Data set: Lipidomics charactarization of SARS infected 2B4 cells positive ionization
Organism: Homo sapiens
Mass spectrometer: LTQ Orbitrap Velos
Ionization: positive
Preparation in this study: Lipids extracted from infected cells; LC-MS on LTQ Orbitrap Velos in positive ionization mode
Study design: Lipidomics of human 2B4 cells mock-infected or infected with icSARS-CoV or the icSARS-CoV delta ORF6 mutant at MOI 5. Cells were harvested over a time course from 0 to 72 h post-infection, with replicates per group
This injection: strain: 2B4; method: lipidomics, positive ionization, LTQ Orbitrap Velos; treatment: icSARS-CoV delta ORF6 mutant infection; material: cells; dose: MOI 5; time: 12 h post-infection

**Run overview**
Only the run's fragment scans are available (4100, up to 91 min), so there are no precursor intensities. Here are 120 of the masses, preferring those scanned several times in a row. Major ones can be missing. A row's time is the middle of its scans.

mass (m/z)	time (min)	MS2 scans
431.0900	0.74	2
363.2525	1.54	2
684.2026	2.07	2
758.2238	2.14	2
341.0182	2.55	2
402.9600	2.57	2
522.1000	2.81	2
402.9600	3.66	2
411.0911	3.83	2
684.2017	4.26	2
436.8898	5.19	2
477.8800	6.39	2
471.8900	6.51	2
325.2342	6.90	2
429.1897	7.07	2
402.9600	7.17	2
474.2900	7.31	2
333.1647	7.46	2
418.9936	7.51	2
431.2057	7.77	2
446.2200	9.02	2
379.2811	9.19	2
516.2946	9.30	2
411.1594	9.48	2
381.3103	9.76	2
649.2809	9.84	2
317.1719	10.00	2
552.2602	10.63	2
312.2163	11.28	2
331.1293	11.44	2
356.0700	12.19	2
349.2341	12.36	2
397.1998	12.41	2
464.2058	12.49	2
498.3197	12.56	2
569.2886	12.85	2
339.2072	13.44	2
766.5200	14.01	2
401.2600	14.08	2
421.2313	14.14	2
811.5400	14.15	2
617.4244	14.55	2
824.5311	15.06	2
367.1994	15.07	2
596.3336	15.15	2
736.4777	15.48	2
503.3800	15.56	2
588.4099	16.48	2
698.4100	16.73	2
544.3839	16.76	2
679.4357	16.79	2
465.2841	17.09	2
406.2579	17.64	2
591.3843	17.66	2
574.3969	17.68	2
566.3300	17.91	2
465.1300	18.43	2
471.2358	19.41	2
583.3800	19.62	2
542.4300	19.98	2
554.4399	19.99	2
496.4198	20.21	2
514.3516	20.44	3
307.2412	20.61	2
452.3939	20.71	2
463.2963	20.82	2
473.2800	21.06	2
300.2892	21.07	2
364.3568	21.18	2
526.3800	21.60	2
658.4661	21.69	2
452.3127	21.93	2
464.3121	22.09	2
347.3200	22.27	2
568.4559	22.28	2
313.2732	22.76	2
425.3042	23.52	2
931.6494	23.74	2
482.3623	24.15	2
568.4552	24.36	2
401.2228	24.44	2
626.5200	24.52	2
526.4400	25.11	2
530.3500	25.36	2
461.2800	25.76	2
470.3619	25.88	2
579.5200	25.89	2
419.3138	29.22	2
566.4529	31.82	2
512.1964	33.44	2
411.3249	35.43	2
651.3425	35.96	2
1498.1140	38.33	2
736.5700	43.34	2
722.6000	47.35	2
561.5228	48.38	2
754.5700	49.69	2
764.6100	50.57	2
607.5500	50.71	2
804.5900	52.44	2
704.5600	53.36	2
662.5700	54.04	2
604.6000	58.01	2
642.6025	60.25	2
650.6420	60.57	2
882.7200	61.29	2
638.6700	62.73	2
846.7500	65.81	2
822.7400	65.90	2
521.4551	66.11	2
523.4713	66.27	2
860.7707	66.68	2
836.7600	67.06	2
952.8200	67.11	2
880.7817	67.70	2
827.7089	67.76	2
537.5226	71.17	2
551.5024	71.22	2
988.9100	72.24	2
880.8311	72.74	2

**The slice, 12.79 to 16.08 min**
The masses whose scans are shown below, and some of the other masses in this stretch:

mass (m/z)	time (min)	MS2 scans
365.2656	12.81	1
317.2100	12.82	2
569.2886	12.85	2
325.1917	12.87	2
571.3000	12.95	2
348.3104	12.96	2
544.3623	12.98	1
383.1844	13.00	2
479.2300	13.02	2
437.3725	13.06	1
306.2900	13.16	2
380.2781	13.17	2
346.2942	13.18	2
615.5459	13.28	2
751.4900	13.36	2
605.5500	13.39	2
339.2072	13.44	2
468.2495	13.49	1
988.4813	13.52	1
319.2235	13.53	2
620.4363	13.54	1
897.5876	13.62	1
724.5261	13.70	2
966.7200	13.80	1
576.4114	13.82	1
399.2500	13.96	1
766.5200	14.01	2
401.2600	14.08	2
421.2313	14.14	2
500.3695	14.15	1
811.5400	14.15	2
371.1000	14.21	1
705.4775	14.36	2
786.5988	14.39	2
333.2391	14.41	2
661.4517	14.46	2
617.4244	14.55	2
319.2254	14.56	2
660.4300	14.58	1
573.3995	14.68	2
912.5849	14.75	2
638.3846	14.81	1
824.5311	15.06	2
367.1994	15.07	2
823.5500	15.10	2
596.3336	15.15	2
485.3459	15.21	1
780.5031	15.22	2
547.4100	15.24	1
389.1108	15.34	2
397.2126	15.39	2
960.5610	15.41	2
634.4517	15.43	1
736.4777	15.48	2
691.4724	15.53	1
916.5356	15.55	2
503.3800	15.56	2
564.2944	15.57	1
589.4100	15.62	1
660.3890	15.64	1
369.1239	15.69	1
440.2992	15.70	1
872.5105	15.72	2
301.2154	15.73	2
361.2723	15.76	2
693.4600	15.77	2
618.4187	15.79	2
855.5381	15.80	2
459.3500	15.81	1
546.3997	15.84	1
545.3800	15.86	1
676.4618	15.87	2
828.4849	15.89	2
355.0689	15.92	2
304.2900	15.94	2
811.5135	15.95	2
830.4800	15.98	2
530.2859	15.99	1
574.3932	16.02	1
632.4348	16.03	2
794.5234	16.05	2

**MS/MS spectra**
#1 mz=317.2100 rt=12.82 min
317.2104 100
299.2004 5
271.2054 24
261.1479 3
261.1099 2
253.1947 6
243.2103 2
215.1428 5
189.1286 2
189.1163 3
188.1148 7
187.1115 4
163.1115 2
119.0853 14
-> Ion formula C20H29O3+; adduct and structure open. (p = 1.00). Class: Prenol lipids.
Peak formulas, by exact mass: 119.0853 C9H11+ loss of C11H18O3; 163.1115 C11H15O+ loss of C9H14O2; 187.1115 C13H15O+ loss of C7H14O2; 215.1428 C15H19O+ loss of C5H10O2; 243.2103 C18H27+ loss of C2H2O3; 253.1947 C19H25+ loss of CH2O2 + H2O; 261.1479 C16H21O3+ loss of C4H8; 271.2054 C19H27O+ loss of CH2O2; 299.2004 C20H27O2+ loss of H2O; 317.2104 C20H29O3+ (precursor)

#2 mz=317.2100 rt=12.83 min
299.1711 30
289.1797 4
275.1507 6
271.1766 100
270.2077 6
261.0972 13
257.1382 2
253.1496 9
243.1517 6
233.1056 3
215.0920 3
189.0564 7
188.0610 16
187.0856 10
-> Ion formula C20H29O3+; adduct and structure open. This scan alone may not settle the call. Much of the strong signal is not assigned to this ion.

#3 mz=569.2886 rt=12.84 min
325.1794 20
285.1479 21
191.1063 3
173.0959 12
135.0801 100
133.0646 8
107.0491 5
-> Tentatively CC(C)(c1ccc(O)cc1)c1ccc(OCC(O)COc2ccc(C(C)(C)c3ccc(OCC4CO4)cc3)cc2)cc1 or a related isomer (C36H40O6, [M+H]+). (p = 0.51). Class: Benzene and substituted derivatives.
Peak formulas, by exact mass: 107.0491 C7H7O+; 133.0646 C9H9O+; 135.0801 C9H11O+; 173.0959 C12H13O+; 285.1479 C18H21O3+; 325.1794 C21H25O3+

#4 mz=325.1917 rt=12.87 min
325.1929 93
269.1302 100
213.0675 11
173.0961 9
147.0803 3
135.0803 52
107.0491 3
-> Neutral losses: C4H8 to 269.1302. Small ions: 135.0803 C9H11O+. Candidate ion formulas, none certain: C18H30O3P+, score 0.27; C19H30ClO2+, score 0.12. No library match.

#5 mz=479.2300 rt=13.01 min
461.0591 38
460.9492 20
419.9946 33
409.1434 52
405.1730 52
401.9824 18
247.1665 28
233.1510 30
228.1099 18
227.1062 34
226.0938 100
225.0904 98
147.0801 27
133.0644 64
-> Formula: undetermined. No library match.

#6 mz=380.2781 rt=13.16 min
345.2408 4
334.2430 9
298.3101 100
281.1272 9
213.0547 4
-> Tentative composition C22H38NO4+. This scan alone may not settle the call. Much of the strong signal is not assigned to this ion.

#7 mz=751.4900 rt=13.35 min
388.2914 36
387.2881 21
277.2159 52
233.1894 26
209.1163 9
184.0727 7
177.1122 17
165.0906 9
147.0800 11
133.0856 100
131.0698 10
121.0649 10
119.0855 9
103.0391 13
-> Small ions: 121.0649 C8H9O+, 119.0855 C9H11+, 103.0391 C4H7O3+. Formula: undetermined. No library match.

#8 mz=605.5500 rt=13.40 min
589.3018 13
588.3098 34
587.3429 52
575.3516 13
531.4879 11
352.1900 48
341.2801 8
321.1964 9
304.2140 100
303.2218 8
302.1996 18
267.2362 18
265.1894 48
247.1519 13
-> Tentative composition C39H73O4+. Much of the strong signal is not assigned to this ion.

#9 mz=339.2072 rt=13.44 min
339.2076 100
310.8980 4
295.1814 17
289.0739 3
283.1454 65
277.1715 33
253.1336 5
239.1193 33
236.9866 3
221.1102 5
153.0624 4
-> Neutral losses: C4H8 to 283.1454. Candidate ion formulas, none certain: C19H32O3P+, score 0.15. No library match.

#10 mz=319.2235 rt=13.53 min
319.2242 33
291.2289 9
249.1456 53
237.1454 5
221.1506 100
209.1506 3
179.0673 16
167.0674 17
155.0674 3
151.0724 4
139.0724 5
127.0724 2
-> Candidate ion formulas, none certain: C18H32NaO3+, score 0.17. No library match.

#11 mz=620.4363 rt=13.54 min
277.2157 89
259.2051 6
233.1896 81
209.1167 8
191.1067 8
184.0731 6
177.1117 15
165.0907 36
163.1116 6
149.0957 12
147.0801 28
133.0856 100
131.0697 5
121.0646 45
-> Likely formula C32H58O10 ([M+NH4]+, ion C32H62NO10+). (p = 0.98). Class: Benzene and substituted derivatives.
Possible structures for C32H58O10 [M+NH4]+ (probability): Igepal CA, CC(C)(C)CC(C)(C)c1ccc(OCCOCCOCCOCCOCCOCCOCCOCCOCCO)cc1 (44%); CCCCCCCCc1ccc(OCCOCCOCCOCCOCCOCCOCCOCCOCCO)cc1 (14%); none of these (42%)
Peak formulas, by exact mass: 121.0646 C8H9O+; 131.0697 C6H11O3+; 133.0856 C6H13O3+; 147.0801 C10H11O+; 149.0957 C10H13O+; 163.1116 C11H15O+; 165.0907 C10H13O2+; 177.1117 C8H17O4+; 191.1067 C12H15O2+; 209.1167 C12H17O3+; 233.1896 C16H25O+; 259.2051 C18H27O+; 277.2157 C18H29O2+

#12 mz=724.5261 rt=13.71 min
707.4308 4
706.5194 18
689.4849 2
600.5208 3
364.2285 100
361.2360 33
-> Ion formula C41H75NO7P+; adduct and structure open. (p = 0.95). Class: Glycerophospholipids. This scan alone may not settle the call.
Peak formulas, by exact mass: 361.2360 C22H33O4+; 364.2285 C24H30NO2+; 706.5194 C41H73NO6P+ loss of H2O

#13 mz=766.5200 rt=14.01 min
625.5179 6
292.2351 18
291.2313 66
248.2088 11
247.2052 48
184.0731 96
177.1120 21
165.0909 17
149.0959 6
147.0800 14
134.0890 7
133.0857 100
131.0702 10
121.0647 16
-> Small ions: 131.0702 C6H11O3+, 121.0647 C8H9O+. Formula: undetermined. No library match.

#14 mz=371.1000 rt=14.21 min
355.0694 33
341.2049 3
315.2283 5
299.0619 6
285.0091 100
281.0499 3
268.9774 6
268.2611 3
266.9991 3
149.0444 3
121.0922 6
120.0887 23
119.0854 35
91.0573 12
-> Reads as siloxane background ion. This scan alone may not settle the call. (p = 0.93)

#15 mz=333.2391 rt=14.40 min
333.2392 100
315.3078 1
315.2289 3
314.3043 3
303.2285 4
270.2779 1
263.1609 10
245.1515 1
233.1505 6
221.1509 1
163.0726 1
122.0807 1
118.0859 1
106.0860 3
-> Neutral losses: H2O to 315.2289, CH2O to 303.2285. Small ions: 122.0807 C4H12NO3+, 118.0859 C5H12NO2+, 106.0860 C4H12NO2+. Candidate ion formulas, none certain: C16H33N2O5+, score 0.20. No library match.

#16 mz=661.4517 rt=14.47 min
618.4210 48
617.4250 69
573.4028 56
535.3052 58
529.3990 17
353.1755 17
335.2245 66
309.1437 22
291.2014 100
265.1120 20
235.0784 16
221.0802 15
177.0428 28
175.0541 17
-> Tentative composition C35H65O11+. This scan alone may not settle the call. Much of the strong signal is not assigned to this ion.

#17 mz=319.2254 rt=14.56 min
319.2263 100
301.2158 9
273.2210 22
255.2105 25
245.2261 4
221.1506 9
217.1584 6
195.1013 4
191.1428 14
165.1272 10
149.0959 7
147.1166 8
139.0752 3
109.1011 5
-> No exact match. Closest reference: 7-hydroxy-1,4a-dimethyl-9-oxo-7-propan-2-yl-2,3,4,4b,5,6,10,10a-octahydrophenanthrene-1-carboxylic acid, CC(C)C1(O)C=C2C(=O)CC3C(C)(C(=O)O)CCCC3(C)C2CC1 ([M+H-H2O]+ 317.2111), shifted by +2.0157 (+H2). That gives C20H31O3+. Reads as two more hydrogens (a reduced form). The link is tentative.
Peak formulas, by exact mass: 109.1011 C8H13+; 139.0752 C8H11O2+ loss of C12H20O; 147.1166 C11H15+ loss of C9H16O3; 149.0959 C10H13O+ loss of C10H18O2; 165.1272 C11H17O+ loss of C9H14O2; 191.1428 C13H19O+ loss of C7H12O2; 217.1584 C15H21O+ loss of C5H10O2; 245.2261 C18H29+ loss of C2H2O3; 255.2105 C19H27+ loss of CH2O2 + H2O; 273.2210 C19H29O+ loss of CH2O2; 301.2158 C20H29O2+ loss of H2O; 319.2263 C20H31O3+ (precursor)

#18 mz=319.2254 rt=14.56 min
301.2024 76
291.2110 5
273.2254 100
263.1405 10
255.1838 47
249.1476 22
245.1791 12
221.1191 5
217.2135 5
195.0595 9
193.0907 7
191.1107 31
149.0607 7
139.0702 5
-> Tentative composition C20H31O3+. Much of the strong signal is not assigned to this ion.

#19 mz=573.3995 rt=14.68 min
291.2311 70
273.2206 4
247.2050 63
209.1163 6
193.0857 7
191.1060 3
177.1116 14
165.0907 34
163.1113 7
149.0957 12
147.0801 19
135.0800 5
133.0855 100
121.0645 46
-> [M+H]+ of C31H56O9; best candidate, uncertain: CCCCCCCCCc1ccc(OCCOCCOCCOCCOCCOCCOCCOCCO)cc1. (p = 0.54). Class: Phenol ethers.
Possible structures for C31H56O9 [M+H]+ (probability): CCCCCCCCCc1ccc(OCCOCCOCCOCCOCCOCCOCCOCCO)cc1 (54%); CCCCCCC(C)(C)c1ccc(OCCOCCOCCOCCOCCOCCOCCOCCO)cc1 (3%); CCC(C)CCC(CC)c1ccc(OCCOCCOCCOCCOCCOCCOCCOCCO)cc1 (3%); none of these (40%)
Peak formulas, by exact mass: 121.0645 C8H9O+; 135.0800 C9H11O+; 147.0801 C10H11O+; 149.0957 C10H13O+; 163.1113 C11H15O+; 165.0907 C10H13O2+; 193.0857 C11H13O3+; 209.1163 C12H17O3+; 247.2050 C17H27O+; 291.2311 C19H31O2+

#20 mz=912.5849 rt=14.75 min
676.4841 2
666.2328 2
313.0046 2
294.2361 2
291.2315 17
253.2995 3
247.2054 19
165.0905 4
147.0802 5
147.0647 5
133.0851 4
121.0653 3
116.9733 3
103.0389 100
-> Likely formula C45H82O17 ([M+NH4]+, ion C45H86NO17+). (p = 0.81).
Possible structures for C45H82O17 [M+NH4]+ (probability): CCCCCCCCCc1ccc(OCCOCCOCCOCCOCCOCCOCCOCCOCCOCCOCCOCCOCCOCCOCC(=O)O)cc1 (in silico) (19%); CCC(C)CCC(CC)c1ccc(OCCOCCOCCOCCOCCOCCOCCOCCOCCOCCOCCOCCOCCOCCOCC(=O)O)cc1 (5%); none of these (76%)
Peak formulas, by exact mass: 103.0389 C4H7O3+; 133.0851 C6H13O3+; 147.0647 C6H11O4+; 147.0802 C10H11O+; 165.0905 C10H13O2+; 247.2054 C17H27O+; 291.2315 C19H31O2+

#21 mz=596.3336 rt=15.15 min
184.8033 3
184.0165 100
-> Candidate ion formulas, none certain: C31H51NO8P+, score 0.12. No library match.

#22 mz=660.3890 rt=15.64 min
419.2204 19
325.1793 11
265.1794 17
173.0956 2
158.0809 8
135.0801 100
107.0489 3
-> Likely formula C40H50O7 ([M+NH4]+, ion C40H54NO7+). (p = 0.99). Class: Benzene and substituted derivatives.
Possible structures for C40H50O7 [M+NH4]+ (probability): CCCCOCC(O)COc1ccc(C(C)(C)c2ccc(OCC(O)COc3ccc(C(C)(C)c4ccc(O)cc4)cc3)cc2)cc1 (in silico) (17%); CC(C)COCC(O)COc1ccc(C(C)(C)c2ccc(OCC(O)COc3ccc(C(C)(C)c4ccc(O)cc4)cc3)cc2)cc1 (in silico) (3%); none of these (80%)
Peak formulas, by exact mass: 135.0801 C9H11O+; 158.0809 C7H12NO3+; 265.1794 C16H25O3+; 325.1793 C21H25O3+; 419.2204 C27H31O4+

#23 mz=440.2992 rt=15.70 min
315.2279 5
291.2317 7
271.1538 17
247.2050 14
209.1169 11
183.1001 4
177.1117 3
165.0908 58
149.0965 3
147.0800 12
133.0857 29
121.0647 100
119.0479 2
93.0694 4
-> Candidate ion formulas, none certain: C24H42NO6+, score 0.68. Assuming C24H42NO6+: fragment formulas: 291.2317 C19H31O2+, 271.1538 C14H23O5+, 247.2050 C17H27O+, 209.1169 C12H17O3+, 165.0908 C10H13O2+, 147.0800 C10H11O+, 121.0647 C8H9O+, 93.0694 C7H9+. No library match.

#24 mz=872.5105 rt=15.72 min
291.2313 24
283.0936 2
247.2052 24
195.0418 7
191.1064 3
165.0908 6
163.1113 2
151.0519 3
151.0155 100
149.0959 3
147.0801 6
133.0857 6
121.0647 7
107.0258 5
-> Tentative composition C48H74NO13+. This scan alone may not settle the call. Much of the strong signal is not assigned to this ion.

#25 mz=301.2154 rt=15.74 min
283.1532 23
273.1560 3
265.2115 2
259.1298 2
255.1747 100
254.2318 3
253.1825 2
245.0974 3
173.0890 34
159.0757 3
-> Tentative composition C20H29O2+. (p = 0.77).
Peak formulas, by exact mass: 255.1747 C18H23O+ loss of C2H6O

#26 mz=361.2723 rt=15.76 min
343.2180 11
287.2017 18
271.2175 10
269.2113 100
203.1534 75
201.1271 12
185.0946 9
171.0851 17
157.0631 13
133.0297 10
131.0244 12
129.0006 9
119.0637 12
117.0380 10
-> Tentative composition C23H37O3+. Much of the strong signal is not assigned to this ion.

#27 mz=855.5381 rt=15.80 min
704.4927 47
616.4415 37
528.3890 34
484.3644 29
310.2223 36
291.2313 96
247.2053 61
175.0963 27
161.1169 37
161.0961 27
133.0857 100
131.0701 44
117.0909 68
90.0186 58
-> Small ions: 131.0701 C6H11O3+, 117.0909 C6H13O2+. Formula: undetermined. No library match.

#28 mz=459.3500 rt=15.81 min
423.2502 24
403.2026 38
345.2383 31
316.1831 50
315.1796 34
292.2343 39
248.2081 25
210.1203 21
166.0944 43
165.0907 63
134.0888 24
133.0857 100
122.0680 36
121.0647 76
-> Tentative composition C25H48NO6+. What was isolated is the M+1 isotope of that ion.

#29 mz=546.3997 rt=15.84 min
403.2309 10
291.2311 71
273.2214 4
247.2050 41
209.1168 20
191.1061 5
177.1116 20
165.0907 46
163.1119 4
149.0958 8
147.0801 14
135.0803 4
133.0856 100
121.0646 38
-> Tentatively CCCCCCCCCc1ccc(OCCOCCOCCOCCOCCOCCOCCO)cc1 or a related isomer (C29H52O8, [M+NH4]+). (p = 0.51).
Possible structures for C29H52O8 [M+NH4]+ (probability): CCCCCCCCCc1ccc(OCCOCCOCCOCCOCCOCCOCCO)cc1 (17%); CCCCCCC(C)(C)c1ccc(OCCOCCOCCOCCOCCOCCOCCO)cc1 (17%); none of these (66%)
Peak formulas, by exact mass: 121.0646 C8H9O+; 147.0801 C10H11O+; 149.0958 C10H13O+; 163.1119 C11H15O+; 165.0907 C10H13O2+; 191.1061 C12H15O2+; 209.1168 C12H17O3+; 247.2050 C17H27O+; 273.2214 C19H29O+; 291.2311 C19H31O2+; 403.2309 C20H35O8+ loss of C9H21N

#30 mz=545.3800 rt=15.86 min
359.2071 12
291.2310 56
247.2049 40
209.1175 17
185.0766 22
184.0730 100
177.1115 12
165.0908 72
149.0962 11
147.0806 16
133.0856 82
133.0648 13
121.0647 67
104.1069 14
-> Small ions: 149.0962 C10H13O+, 121.0647 C8H9O+, 104.1069 C5H14NO+. Formula: undetermined. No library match.

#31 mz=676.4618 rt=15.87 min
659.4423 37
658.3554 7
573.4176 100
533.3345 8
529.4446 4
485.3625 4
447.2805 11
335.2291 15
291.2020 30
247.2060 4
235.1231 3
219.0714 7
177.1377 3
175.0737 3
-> Ion formula C35H66NO11+; adduct and structure open. This scan alone may not settle the call.

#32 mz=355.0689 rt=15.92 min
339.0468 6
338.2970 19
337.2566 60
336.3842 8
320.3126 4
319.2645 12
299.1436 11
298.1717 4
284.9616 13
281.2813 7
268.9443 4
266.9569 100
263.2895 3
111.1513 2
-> Reads as siloxane background ion. This scan alone may not settle the call. (p = 0.93)

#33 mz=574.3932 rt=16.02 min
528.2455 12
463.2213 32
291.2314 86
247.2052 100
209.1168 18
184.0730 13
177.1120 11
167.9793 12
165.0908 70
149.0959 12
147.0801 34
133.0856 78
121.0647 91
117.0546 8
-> [M+NH4]+ of C30H52O9; best candidate, uncertain: CCCCCCCCCc1ccc(OCCOCCOCCOCCOCCOCCOCCC(=O)O)cc1. (p = 0.56).
Possible structures for C30H52O9 [M+NH4]+ (probability): CCCCCCCCCc1ccc(OCCOCCOCCOCCOCCOCCOCCC(=O)O)cc1 (56%); CCCCCCCCCc1ccc(OCCOCCOCCOCCOCCOCCOCC(=O)OC)cc1 (4%); none of these (40%)
Peak formulas, by exact mass: 117.0546 C5H9O3+; 121.0647 C8H9O+; 133.0856 C6H13O3+; 147.0801 C10H11O+; 149.0959 C10H13O+; 165.0908 C10H13O2+; 177.1120 C8H17O4+; 209.1168 C12H17O3+; 247.2052 C17H27O+; 291.2314 C19H31O2+

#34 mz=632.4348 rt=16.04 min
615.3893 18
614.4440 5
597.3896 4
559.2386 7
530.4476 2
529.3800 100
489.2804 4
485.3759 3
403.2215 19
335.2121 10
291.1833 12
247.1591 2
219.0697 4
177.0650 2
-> Tentative composition C33H62NO10+. This scan alone may not settle the call.

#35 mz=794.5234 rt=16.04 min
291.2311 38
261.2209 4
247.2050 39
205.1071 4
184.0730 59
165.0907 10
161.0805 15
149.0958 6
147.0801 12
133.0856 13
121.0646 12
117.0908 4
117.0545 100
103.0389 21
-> Small ions: 117.0545 C5H9O3+, 103.0389 C4H7O3+. Formula: undetermined. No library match.

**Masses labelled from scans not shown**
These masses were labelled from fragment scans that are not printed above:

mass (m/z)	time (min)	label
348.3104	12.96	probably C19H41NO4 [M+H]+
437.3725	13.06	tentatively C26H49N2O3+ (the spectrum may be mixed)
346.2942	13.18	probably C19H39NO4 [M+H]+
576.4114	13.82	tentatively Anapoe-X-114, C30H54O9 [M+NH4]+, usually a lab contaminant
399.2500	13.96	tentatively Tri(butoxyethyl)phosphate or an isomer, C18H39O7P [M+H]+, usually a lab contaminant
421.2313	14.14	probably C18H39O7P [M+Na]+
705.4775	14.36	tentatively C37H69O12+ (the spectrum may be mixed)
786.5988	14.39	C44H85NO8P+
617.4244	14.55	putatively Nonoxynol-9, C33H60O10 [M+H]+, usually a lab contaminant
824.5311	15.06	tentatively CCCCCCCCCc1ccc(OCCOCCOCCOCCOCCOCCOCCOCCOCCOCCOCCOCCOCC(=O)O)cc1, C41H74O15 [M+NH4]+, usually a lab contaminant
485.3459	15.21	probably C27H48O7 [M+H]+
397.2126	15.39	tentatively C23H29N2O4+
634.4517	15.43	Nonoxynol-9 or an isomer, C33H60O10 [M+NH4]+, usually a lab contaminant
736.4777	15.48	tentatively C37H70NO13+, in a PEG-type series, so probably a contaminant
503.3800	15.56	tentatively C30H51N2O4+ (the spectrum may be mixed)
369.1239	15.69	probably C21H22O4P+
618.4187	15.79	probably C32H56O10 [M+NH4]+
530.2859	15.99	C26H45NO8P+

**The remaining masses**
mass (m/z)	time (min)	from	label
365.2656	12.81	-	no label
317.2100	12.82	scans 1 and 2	C20H29O3+
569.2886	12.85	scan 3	tentatively CC(C)(c1ccc(O)cc1)c1ccc(OCC(O)COc2ccc(C(C)(C)c3ccc(OCC4CO4)cc3)cc2)cc1 or an isomer, C36H40O6 [M+H]+, usually a lab contaminant
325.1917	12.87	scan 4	no label
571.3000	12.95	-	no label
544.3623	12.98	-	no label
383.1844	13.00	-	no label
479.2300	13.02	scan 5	no label
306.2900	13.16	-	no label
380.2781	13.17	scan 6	tentatively C22H38NO4+ (the spectrum may be mixed)
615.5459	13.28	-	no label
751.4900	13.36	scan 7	no label
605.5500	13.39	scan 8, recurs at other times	tentatively C39H73O4+ (the spectrum may be mixed) (perhaps background, or a peak's tail)
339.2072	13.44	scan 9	no label
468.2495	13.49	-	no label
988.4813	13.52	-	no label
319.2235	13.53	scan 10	no label
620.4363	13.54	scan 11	probably C32H58O10 [M+NH4]+
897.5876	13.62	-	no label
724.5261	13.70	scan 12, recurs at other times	probably C41H75NO7P+ (perhaps background, or a peak's tail)
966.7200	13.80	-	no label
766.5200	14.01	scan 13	no label
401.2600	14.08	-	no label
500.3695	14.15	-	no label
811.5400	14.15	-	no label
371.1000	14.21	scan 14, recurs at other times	probably a siloxane background ion (perhaps background, or a peak's tail)
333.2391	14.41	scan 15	no label
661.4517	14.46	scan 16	tentatively C35H65O11+ (the spectrum may be mixed)
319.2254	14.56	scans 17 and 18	C20H31O3+
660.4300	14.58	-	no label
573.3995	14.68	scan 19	tentatively CCCCCCCCCc1ccc(OCCOCCOCCOCCOCCOCCOCCOCCO)cc1, C31H56O9 [M+H]+, usually a lab contaminant
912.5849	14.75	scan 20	probably C45H82O17 [M+NH4]+, in a PEG-type series, so probably a contaminant
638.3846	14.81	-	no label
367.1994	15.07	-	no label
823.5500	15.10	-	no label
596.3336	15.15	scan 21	no label
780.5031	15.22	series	likely a PEG-type polymer or detergent, in a series with steps of C2H4O
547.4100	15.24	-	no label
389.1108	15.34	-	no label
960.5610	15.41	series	likely a PEG-type polymer or detergent, in a series with steps of C2H4O
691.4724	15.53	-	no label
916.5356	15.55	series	likely a PEG-type polymer or detergent, in a series with steps of C2H4O
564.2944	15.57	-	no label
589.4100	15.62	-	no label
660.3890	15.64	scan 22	probably C40H50O7 [M+NH4]+
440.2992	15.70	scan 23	no label
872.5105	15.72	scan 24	tentatively C48H74NO13+ (the spectrum may be mixed), in a PEG-type series, so probably a contaminant
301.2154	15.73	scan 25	tentatively C20H29O2+
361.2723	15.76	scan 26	tentatively C23H37O3+ (the spectrum may be mixed)
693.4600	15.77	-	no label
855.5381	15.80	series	likely a PEG-type polymer or detergent, in a series with steps of C2H4O
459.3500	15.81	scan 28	perhaps an isotope peak of C25H48NO6+
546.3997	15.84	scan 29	tentatively CCCCCCCCCc1ccc(OCCOCCOCCOCCOCCOCCOCCO)cc1 or an isomer, C29H52O8 [M+NH4]+, usually a lab contaminant
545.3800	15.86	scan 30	no label
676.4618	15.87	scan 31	probably C35H66NO11+, in a PEG-type series, so probably a contaminant
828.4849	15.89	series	likely a PEG-type polymer or detergent, in a series with steps of C2H4O
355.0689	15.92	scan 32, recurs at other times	probably a siloxane background ion (perhaps background, or a peak's tail)
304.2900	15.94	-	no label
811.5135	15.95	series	likely a PEG-type polymer or detergent, in a series with steps of C2H4O
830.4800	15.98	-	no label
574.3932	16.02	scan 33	tentatively CCCCCCCCCc1ccc(OCCOCCOCCOCCOCCOCCOCCC(=O)O)cc1, C30H52O9 [M+NH4]+, usually a lab contaminant
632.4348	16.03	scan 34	tentatively C33H62NO10+, in a PEG-type series, so probably a contaminant
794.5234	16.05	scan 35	no label